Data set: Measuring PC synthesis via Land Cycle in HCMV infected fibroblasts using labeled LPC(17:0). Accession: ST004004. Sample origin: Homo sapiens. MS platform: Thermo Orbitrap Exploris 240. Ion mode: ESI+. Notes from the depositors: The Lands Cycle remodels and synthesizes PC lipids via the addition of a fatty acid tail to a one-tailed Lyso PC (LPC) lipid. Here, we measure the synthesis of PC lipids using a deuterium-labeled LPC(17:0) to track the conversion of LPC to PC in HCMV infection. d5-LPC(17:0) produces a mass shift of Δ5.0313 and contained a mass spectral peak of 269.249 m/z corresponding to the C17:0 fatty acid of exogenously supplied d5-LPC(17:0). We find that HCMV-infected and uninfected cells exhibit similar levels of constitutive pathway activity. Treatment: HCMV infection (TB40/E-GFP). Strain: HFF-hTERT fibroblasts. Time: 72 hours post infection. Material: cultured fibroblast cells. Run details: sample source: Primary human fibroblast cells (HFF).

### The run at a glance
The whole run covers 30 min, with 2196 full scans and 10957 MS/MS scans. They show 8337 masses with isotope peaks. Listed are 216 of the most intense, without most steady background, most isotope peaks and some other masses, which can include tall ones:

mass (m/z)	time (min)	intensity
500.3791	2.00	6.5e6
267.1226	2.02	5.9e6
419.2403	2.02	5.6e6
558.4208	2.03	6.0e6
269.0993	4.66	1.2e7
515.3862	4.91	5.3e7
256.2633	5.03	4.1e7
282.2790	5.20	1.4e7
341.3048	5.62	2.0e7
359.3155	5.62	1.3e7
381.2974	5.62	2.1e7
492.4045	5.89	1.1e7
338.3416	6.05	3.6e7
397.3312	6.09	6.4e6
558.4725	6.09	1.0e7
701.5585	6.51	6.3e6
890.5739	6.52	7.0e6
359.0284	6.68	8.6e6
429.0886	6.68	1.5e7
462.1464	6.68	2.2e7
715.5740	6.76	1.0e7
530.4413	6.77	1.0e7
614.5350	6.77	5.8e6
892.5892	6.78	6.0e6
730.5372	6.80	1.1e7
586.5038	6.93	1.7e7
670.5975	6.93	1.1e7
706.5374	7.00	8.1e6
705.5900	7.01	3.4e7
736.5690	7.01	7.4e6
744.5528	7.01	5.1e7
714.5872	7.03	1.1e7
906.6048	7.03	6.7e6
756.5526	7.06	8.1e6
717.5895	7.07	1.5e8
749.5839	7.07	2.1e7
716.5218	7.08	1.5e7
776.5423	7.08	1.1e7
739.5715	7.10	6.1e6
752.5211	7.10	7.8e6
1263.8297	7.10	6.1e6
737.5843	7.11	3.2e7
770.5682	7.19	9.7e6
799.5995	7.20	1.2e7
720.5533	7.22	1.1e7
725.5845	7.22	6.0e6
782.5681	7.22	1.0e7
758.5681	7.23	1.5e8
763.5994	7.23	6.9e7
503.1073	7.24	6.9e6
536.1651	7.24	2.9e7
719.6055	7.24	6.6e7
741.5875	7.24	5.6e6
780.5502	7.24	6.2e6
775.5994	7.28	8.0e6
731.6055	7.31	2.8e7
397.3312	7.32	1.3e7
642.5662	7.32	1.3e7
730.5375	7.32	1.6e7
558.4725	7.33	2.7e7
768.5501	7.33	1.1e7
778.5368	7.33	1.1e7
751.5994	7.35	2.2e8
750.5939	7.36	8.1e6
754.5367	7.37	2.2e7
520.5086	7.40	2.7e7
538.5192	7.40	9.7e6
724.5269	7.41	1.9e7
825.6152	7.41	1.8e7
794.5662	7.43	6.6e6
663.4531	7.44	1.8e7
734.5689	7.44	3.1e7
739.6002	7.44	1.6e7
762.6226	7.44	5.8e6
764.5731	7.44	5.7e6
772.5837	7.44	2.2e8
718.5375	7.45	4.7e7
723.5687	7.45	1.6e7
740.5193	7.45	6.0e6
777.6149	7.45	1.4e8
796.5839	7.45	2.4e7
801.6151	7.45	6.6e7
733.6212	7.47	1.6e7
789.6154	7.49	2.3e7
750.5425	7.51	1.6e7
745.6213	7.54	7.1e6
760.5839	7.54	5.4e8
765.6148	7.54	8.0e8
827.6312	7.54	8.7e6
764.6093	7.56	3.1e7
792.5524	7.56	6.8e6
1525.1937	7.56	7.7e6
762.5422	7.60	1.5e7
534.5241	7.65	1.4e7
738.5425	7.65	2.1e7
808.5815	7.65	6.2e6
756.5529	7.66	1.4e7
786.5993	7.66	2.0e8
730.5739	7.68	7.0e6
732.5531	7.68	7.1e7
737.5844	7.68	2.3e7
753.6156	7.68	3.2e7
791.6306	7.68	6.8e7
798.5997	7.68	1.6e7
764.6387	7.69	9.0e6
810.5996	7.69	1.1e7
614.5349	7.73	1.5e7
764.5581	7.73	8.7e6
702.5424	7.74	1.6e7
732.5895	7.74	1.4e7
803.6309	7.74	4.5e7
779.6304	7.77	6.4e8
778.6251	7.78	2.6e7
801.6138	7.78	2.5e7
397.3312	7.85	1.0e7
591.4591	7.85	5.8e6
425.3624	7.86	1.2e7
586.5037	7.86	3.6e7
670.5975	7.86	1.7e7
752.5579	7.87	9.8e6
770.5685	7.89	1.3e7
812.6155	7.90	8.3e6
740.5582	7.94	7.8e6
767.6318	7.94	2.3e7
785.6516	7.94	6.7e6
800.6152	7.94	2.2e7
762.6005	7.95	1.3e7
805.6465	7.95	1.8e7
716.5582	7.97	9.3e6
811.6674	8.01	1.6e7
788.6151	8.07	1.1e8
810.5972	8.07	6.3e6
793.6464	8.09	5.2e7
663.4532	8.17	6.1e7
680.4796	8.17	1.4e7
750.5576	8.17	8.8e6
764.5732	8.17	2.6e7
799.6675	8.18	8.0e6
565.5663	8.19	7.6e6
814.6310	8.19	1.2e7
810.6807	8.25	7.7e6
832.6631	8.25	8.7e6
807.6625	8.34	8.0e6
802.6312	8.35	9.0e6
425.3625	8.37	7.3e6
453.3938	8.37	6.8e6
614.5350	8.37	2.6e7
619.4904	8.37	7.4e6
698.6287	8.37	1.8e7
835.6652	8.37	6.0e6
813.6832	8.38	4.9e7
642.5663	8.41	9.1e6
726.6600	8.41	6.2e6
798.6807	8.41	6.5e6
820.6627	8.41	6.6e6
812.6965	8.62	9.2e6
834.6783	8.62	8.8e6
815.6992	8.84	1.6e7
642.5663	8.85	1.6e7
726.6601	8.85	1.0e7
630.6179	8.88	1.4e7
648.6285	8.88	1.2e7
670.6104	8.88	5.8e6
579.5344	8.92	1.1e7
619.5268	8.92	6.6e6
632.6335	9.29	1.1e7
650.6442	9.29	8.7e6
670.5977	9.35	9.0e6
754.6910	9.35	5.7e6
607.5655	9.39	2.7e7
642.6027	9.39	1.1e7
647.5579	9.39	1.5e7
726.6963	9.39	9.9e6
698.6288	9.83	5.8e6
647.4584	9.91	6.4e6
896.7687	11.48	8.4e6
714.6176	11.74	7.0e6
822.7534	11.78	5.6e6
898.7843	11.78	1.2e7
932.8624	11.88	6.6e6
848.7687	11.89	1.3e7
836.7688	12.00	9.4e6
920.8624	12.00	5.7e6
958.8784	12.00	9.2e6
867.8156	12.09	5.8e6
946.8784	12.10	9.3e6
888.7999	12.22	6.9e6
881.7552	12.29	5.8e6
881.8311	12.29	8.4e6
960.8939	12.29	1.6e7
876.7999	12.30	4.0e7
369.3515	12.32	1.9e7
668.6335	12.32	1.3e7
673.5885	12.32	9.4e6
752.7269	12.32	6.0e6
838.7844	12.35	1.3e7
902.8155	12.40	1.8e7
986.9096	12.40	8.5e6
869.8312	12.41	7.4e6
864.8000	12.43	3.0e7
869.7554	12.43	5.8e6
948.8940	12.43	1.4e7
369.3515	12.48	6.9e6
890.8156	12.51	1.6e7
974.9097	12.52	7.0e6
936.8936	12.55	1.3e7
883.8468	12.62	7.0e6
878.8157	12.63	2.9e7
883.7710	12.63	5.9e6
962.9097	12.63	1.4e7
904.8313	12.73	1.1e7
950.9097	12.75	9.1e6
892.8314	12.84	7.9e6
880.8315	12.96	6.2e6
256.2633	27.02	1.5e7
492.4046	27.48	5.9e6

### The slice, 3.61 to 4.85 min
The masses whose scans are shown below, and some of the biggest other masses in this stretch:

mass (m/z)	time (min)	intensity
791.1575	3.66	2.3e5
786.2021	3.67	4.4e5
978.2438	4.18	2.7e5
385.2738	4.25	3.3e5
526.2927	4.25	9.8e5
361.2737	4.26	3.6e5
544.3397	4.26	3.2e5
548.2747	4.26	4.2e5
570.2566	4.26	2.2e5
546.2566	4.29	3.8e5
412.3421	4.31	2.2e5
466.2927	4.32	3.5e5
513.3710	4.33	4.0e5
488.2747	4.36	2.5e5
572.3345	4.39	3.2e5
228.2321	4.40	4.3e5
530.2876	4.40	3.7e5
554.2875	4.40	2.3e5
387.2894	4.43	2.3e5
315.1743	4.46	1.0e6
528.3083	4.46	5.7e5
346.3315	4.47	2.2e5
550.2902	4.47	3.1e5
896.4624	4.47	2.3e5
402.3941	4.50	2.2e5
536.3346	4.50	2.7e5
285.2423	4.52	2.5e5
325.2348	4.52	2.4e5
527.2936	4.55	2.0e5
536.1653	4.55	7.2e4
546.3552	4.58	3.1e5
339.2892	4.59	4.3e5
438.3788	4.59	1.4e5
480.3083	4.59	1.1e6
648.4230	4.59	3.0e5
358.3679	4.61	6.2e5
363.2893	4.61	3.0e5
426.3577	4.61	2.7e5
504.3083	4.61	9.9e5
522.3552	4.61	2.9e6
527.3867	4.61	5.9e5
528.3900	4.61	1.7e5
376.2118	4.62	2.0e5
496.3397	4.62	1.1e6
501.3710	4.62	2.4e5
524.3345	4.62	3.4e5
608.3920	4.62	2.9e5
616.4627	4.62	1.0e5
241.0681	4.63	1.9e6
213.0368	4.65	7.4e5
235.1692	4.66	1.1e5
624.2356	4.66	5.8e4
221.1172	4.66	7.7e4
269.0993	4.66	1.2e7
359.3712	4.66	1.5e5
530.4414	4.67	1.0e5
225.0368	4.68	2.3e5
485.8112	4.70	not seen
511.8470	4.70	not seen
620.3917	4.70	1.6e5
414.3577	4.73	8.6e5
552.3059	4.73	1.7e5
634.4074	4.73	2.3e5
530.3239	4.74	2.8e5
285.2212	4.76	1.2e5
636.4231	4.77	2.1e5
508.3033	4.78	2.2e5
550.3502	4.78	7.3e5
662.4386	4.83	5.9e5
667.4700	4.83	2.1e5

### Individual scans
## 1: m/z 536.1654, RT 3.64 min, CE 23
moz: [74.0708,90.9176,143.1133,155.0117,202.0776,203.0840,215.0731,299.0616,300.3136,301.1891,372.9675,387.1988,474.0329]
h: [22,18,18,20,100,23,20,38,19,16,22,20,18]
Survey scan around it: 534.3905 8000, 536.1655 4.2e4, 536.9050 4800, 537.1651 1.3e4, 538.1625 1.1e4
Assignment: Reads as siloxane background ion. This scan alone may not settle the call.

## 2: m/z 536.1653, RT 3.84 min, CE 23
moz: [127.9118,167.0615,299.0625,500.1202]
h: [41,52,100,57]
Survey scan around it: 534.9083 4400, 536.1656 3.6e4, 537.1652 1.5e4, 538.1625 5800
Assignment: Reads as siloxane background ion. This scan alone may not settle the call.

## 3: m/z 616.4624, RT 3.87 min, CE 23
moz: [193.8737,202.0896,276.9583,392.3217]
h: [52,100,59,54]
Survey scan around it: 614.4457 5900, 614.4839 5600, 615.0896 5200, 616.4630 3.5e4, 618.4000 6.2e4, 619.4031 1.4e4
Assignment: Ion formula probably C30H66NO11+. This scan alone may not settle the call. Some main peaks are unassigned, so the spectrum may be mixed.

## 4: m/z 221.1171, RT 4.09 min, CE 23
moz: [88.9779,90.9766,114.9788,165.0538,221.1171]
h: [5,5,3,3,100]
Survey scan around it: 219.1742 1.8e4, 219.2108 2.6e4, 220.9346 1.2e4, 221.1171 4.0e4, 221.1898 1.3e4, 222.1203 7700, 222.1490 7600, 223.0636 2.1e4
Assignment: Ion formula probably C13H17O3+. This scan alone may not settle the call.

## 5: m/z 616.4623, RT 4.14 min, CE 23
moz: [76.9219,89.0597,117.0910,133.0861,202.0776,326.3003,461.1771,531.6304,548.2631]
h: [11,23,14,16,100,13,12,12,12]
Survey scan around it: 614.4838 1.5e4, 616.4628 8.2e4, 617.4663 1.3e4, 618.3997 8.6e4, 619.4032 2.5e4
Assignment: Ion formula probably C30H66NO11+.

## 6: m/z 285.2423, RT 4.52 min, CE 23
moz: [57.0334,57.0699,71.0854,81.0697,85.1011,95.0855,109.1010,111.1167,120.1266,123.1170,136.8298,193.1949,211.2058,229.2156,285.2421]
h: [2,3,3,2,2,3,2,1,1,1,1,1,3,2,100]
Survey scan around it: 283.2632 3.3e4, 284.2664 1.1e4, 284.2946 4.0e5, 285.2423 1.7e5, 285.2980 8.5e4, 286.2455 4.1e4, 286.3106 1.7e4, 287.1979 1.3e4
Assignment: The ion is C17H33O3+.
Peaks: 57.0334 = C3H5O+; 57.0699 = C4H9+; 71.0854 = C5H11+; 81.0697 = C6H9+; 85.1011 = C6H13+; 95.0855 = C7H11+ loss of C10H22O3; 109.1010 = C8H13+ loss of C9H20O3; 111.1167 = C8H15+ loss of C9H18O3; 123.1170 = C9H15+ loss of C8H18O3; 193.1949 = C14H25+ loss of C3H8O3; 211.2058 = C14H27O+ loss of C3H6O2; 229.2156 = C14H29O2+ loss of C3H4O; 285.2421 = C17H33O3+ (precursor)

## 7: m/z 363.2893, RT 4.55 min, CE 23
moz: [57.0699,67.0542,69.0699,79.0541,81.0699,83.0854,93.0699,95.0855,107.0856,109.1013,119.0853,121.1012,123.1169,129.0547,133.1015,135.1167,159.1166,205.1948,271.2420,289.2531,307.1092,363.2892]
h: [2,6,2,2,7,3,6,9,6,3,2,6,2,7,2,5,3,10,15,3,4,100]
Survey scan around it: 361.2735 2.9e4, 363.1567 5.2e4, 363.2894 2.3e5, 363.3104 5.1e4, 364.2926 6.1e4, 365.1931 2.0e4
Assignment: Ion formula probably C23H39O3+.
Peaks: 57.0699 = C4H9+; 67.0542 = C5H7+; 69.0699 = C5H9+; 79.0541 = C6H7+; 81.0699 = C6H9+; 83.0854 = C6H11+; 93.0699 = C7H9+; 95.0855 = C7H11+; 107.0856 = C8H11+; 109.1013 = C8H13+; 119.0853 = C9H11+; 121.1012 = C9H13+; 123.1169 = C9H15+; 129.0547 = C6H9O3+; 133.1015 = C10H13+; 135.1167 = C10H15+; 159.1166 = C12H15+; 205.1948 = C15H25+ loss of C8H14O3; 271.2420 = C20H31+ loss of C3H8O3; 289.2531 = C20H33O+ loss of C3H6O2; 363.2892 = C23H39O3+ (precursor)

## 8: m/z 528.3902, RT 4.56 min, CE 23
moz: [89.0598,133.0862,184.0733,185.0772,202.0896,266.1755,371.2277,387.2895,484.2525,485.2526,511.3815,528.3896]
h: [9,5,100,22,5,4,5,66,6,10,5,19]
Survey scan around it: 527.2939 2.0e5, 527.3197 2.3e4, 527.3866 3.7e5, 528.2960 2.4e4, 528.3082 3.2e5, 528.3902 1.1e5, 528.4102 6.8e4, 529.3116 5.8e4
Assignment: Not annotated. The spectrum may be mixed.

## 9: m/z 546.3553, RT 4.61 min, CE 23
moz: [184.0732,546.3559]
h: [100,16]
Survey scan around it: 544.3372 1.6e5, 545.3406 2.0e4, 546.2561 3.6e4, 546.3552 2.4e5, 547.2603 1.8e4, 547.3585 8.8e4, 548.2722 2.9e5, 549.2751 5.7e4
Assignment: The ion is C28H53NO7P+.
Peaks: 184.0732 = C5H15NO4P+; 546.3559 = C28H53NO7P+ (precursor)

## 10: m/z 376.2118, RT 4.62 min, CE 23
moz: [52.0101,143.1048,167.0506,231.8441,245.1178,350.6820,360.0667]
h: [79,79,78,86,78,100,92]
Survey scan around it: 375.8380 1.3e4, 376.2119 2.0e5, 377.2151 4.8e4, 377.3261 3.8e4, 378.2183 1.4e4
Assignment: Ion formula probably C21H30NO5+. This scan alone may not settle the call.

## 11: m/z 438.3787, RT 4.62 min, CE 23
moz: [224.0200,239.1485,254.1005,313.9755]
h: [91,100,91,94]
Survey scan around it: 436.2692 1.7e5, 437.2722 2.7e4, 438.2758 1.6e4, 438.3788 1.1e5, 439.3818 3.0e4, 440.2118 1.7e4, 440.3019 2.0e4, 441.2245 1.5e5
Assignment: Ion formula probably C23H52NO6+. This scan alone may not settle the call.

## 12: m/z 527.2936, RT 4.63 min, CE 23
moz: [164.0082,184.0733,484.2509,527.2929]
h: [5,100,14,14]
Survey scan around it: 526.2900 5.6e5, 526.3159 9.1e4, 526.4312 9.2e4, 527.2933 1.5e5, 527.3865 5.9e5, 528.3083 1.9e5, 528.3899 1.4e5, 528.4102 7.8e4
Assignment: Ion formula probably C25H46NNaO7P+. The selected precursor is its M+1 isotope peak. The spectrum may be mixed.

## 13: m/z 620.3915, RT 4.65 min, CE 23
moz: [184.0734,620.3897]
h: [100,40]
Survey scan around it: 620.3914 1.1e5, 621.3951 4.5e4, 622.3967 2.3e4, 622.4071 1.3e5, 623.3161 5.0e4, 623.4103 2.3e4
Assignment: Ion formula probably C31H59NO9P+.
Peaks: 184.0734 = C5H15NO4P+; 620.3897 = C31H59NO9P+ (precursor)

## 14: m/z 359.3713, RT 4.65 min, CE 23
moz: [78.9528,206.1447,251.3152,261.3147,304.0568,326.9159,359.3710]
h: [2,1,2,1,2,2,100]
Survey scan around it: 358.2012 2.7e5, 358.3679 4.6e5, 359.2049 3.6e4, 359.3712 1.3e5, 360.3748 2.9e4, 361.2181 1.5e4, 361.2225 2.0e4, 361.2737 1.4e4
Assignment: Ion formula probably C22H48NO2+. The selected precursor is its M+1 isotope peak.

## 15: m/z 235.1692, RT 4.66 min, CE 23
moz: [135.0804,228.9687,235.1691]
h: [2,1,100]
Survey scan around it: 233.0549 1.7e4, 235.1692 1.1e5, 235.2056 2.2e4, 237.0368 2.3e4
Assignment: Ion formula probably C15H23O2+.
Peaks: 135.0804 = C9H11O+ loss of C6H12O; 235.1691 = C15H23O2+ (precursor)

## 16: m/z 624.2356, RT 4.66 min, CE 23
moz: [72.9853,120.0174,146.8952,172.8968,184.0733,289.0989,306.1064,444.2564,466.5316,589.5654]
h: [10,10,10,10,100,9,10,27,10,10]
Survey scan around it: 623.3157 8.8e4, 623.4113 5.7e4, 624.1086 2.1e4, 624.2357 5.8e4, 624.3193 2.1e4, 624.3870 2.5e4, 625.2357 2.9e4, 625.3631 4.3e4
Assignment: No confident match or formula. The spectrum may be mixed.

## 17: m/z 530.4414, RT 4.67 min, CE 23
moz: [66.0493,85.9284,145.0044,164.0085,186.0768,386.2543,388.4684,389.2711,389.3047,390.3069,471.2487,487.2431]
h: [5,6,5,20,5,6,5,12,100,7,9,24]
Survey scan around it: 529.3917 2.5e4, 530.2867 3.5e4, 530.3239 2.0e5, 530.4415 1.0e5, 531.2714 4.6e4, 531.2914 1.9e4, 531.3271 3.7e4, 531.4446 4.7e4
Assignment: Ion formula probably C30H60NO6+. Some main peaks are unassigned, so the spectrum may be mixed. The spectrum may be mixed.

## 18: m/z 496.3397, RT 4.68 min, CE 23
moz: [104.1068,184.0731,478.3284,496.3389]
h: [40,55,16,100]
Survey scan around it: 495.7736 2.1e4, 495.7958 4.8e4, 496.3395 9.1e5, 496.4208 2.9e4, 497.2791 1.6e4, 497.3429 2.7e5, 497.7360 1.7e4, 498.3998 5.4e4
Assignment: [M+H]+ of LPC 16:0, C24H50NO7P (rule-based lipid annotation).
Peaks: 104.1068 = C5H14NO+; 184.0731 = C5H15NO4P+; 478.3284 = C24H49NO6P+ loss of H2O; 496.3389 = C24H51NO7P+ (precursor)

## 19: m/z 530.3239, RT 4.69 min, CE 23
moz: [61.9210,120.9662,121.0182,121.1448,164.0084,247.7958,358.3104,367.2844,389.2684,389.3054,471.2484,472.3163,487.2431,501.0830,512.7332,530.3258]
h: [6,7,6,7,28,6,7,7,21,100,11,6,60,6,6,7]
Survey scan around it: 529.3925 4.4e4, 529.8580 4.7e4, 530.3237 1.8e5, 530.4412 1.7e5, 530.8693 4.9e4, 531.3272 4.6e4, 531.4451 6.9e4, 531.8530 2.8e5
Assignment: The ion is C27H49NO7P+.
Peaks: 358.3104 = C24H40NO+ loss of C3H9O6P; 367.2844 = C22H39O4+ loss of C5H10NO3P; 389.2684 = C24H37O4+; 389.3054 = C25H41O3+ loss of C2H8NO4P; 530.3258 = C27H49NO7P+ (precursor)

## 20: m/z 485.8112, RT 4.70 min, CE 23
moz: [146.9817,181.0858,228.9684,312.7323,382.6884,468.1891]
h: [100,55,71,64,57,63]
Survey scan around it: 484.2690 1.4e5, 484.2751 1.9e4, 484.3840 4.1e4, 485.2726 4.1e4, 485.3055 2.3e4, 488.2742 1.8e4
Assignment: Reads as inorganic or metal-containing ion.

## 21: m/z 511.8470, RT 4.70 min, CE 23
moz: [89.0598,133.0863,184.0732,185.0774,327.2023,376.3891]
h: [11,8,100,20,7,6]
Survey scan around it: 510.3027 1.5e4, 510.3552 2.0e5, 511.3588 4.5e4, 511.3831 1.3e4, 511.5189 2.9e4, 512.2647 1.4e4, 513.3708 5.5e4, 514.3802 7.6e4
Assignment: Unassigned.

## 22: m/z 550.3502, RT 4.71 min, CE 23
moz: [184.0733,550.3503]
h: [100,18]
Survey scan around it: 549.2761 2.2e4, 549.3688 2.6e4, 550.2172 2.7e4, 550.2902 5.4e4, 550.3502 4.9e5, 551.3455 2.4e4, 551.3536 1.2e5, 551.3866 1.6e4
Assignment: The ion is C27H53NO8P+.
Candidates, with the chance of each: 10% CCCCCCCCC=CCCCCCCCC(=O)OCC(COP(=O)(O)OCC[N+](C)(C)C)OC=O as [M+H]+; 7% CCCCCCCCC=CCCCCCCCC(=O)OC(COC=O)COP(=O)(O)OCC[N+](C)(C)C as [M]+; 83% something else
Peaks: 184.0733 = C5H15NO4P+; 550.3503 = C27H53NO8P+ (precursor)

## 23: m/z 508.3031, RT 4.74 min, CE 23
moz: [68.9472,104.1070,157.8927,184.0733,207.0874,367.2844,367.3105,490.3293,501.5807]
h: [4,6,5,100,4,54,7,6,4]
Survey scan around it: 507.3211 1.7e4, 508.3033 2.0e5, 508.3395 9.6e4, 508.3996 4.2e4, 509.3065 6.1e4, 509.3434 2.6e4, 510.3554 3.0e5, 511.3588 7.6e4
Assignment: The ion is C24H47NO8P+.
Peaks: 104.1070 = C5H14NO+; 184.0733 = C5H15NO4P+; 367.2844 = C22H39O4+ loss of C2H8NO4P

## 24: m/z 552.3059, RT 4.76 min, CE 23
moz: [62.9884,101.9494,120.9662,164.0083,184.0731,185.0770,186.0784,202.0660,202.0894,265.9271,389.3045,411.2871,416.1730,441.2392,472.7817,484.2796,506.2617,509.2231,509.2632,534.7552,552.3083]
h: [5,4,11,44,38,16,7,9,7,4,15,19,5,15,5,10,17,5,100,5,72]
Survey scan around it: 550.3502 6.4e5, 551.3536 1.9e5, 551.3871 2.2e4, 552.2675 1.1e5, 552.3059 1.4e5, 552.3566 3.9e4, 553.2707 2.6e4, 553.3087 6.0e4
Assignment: The ion is C27H48NNaO7P+.
Peaks: 164.0083 = C2H8NNaO4P+; 202.0660 = C15H8N+; 389.3045 = C25H41O3+ loss of C2H7NNaO4P; 441.2392 = C23H38O6P+ loss of C4H10NNaO; 484.2796 = C23H44NNaO6P+ loss of C4H4O; 509.2632 = C25H43NaO7P+ loss of C2H5N; 552.3083 = C27H48NNaO7P+ (precursor)

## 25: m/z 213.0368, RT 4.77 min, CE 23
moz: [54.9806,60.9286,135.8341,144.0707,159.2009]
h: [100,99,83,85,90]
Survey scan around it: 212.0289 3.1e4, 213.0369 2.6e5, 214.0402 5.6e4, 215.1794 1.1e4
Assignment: Reads as inorganic or metal-containing ion.

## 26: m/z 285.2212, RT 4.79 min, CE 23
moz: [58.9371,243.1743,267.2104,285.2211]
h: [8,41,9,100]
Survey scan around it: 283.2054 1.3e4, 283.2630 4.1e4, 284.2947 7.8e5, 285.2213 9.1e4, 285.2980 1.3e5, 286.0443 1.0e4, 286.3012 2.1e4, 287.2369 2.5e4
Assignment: The ion is C20H29O+.
Peaks: 243.1743 = C17H23O+ loss of C3H6; 267.2104 = C20H27+ loss of H2O; 285.2211 = C20H29O+ (precursor)

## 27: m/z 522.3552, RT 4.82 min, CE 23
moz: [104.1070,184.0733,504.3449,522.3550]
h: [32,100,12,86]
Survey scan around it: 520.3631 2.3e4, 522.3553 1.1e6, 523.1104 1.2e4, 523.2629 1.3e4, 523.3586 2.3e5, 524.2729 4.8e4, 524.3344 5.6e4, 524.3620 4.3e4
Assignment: Level 3: LPC 18:1 | C26H52NO7P | [M+H]+. Double-bond position and branching are not determined.
Peaks: 104.1070 = C5H14NO+; 184.0733 = C5H15NO4P+; 504.3449 = C26H51NO6P+ loss of H2O; 522.3550 = C26H53NO7P+ (precursor)

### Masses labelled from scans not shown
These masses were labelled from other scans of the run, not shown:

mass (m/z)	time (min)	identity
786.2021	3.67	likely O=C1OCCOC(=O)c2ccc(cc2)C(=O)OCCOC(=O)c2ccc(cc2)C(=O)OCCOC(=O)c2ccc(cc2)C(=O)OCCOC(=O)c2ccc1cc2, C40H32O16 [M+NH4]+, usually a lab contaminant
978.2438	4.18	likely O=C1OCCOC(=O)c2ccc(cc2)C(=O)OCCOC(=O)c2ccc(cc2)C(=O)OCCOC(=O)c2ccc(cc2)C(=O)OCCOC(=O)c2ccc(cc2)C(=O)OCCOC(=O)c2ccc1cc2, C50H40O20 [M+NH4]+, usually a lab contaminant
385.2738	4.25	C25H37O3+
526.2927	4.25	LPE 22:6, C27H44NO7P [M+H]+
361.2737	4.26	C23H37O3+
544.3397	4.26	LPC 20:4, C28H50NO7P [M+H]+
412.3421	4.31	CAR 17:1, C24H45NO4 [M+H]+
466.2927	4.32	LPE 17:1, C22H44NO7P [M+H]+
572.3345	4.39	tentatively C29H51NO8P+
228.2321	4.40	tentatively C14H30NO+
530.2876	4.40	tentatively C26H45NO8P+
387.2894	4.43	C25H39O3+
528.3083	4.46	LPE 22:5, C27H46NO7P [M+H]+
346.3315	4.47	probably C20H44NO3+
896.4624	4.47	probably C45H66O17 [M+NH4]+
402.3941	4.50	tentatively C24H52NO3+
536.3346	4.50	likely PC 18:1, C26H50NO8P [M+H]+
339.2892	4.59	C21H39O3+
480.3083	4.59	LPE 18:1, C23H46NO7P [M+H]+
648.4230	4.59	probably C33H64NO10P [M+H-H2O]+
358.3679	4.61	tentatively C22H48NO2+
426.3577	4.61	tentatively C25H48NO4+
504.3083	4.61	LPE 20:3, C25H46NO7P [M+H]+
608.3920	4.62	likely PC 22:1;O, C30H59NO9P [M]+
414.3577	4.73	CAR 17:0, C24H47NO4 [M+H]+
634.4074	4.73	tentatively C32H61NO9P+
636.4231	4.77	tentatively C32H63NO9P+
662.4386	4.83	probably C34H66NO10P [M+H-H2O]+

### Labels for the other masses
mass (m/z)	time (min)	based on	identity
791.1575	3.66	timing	probably [M+Na]+ of the molecule that gives 786.2021 (C40H32O16), usually a lab contaminant
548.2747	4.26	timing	probably [M+Na]+ of the molecule that gives 526.2927 (LPE 22:6)
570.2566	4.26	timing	probably [M+2Na-H]+ of the molecule that gives 526.2927 (LPE 22:6)
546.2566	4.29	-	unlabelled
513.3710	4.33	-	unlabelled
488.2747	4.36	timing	probably [M+Na]+ of the molecule that gives 466.2927 (LPE 17:1)
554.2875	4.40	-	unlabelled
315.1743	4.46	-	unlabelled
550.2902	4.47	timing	probably [M+Na]+ of the molecule that gives 528.3083 (LPE 22:5)
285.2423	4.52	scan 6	C17H33O3+
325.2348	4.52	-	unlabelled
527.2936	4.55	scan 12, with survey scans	probably an isotope peak of 526.2903
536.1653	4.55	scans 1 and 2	probably a siloxane background ion
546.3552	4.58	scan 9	C28H53NO7P+
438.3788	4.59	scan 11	tentatively C23H52NO6+
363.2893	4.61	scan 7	tentatively C23H39O3+
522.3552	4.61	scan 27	LPC 18:1, C26H52NO7P [M+H]+
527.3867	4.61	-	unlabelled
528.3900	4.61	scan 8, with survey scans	probably an isotope peak of 527.3867
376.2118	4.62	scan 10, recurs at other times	tentatively C21H30NO5+ (perhaps background, or a peak's tail)
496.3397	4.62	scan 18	LPC 16:0, C24H50NO7P [M+H]+
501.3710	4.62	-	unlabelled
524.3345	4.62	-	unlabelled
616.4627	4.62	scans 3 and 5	tentatively C30H66NO11+ (the spectrum may be mixed)
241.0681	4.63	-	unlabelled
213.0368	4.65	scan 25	probably an inorganic or metal-containing ion
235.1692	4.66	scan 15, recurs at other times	tentatively C15H23O2+ (perhaps background, or a peak's tail)
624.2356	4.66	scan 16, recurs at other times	unlabelled (perhaps background, or a peak's tail)
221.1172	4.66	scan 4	tentatively C13H17O3+
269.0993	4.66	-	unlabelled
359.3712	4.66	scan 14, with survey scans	probably an isotope peak of 358.3679
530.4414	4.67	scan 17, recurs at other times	tentatively C30H60NO6+ (the spectrum may be mixed) (perhaps background, or a peak's tail)
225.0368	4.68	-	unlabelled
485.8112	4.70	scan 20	probably an inorganic or metal-containing ion (not in the survey scan, so doubtful)
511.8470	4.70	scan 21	unlabelled
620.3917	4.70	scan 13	tentatively C31H59NO9P+
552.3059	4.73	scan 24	C27H48NNaO7P+
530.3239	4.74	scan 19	C27H49NO7P+
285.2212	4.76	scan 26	C20H29O+
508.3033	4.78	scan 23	C24H47NO8P+
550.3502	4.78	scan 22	C27H53NO8P+
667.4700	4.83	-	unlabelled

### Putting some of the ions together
- At 3.67 min, 2 masses probably come from one molecule, likely O=C1OCCOC(=O)c2ccc(cc2)C(=O)OCCOC(=O)c2ccc(cc2)C(=O)OCCOC(=O)c2ccc(cc2)C(=O)OCCOC(=O)c2ccc1cc2 (C40H32O16), usually a lab contaminant: 786.2021 [M+NH4]+ and 791.1575 [M+Na]+.
- At 4.25 min, 3 masses probably come from one molecule, LPE 22:6 (C27H44NO7P): 526.2927 [M+H]+, 548.2747 [M+Na]+ and 570.2566 [M+2Na-H]+.
- At 4.32 min, 2 masses probably come from one molecule, LPE 17:1 (C22H44NO7P): 466.2927 [M+H]+ and 488.2747 [M+Na]+.
- At 4.46 min, 2 masses probably come from one molecule, LPE 22:5 (C27H46NO7P): 528.3083 [M+H]+ and 550.2902 [M+Na]+.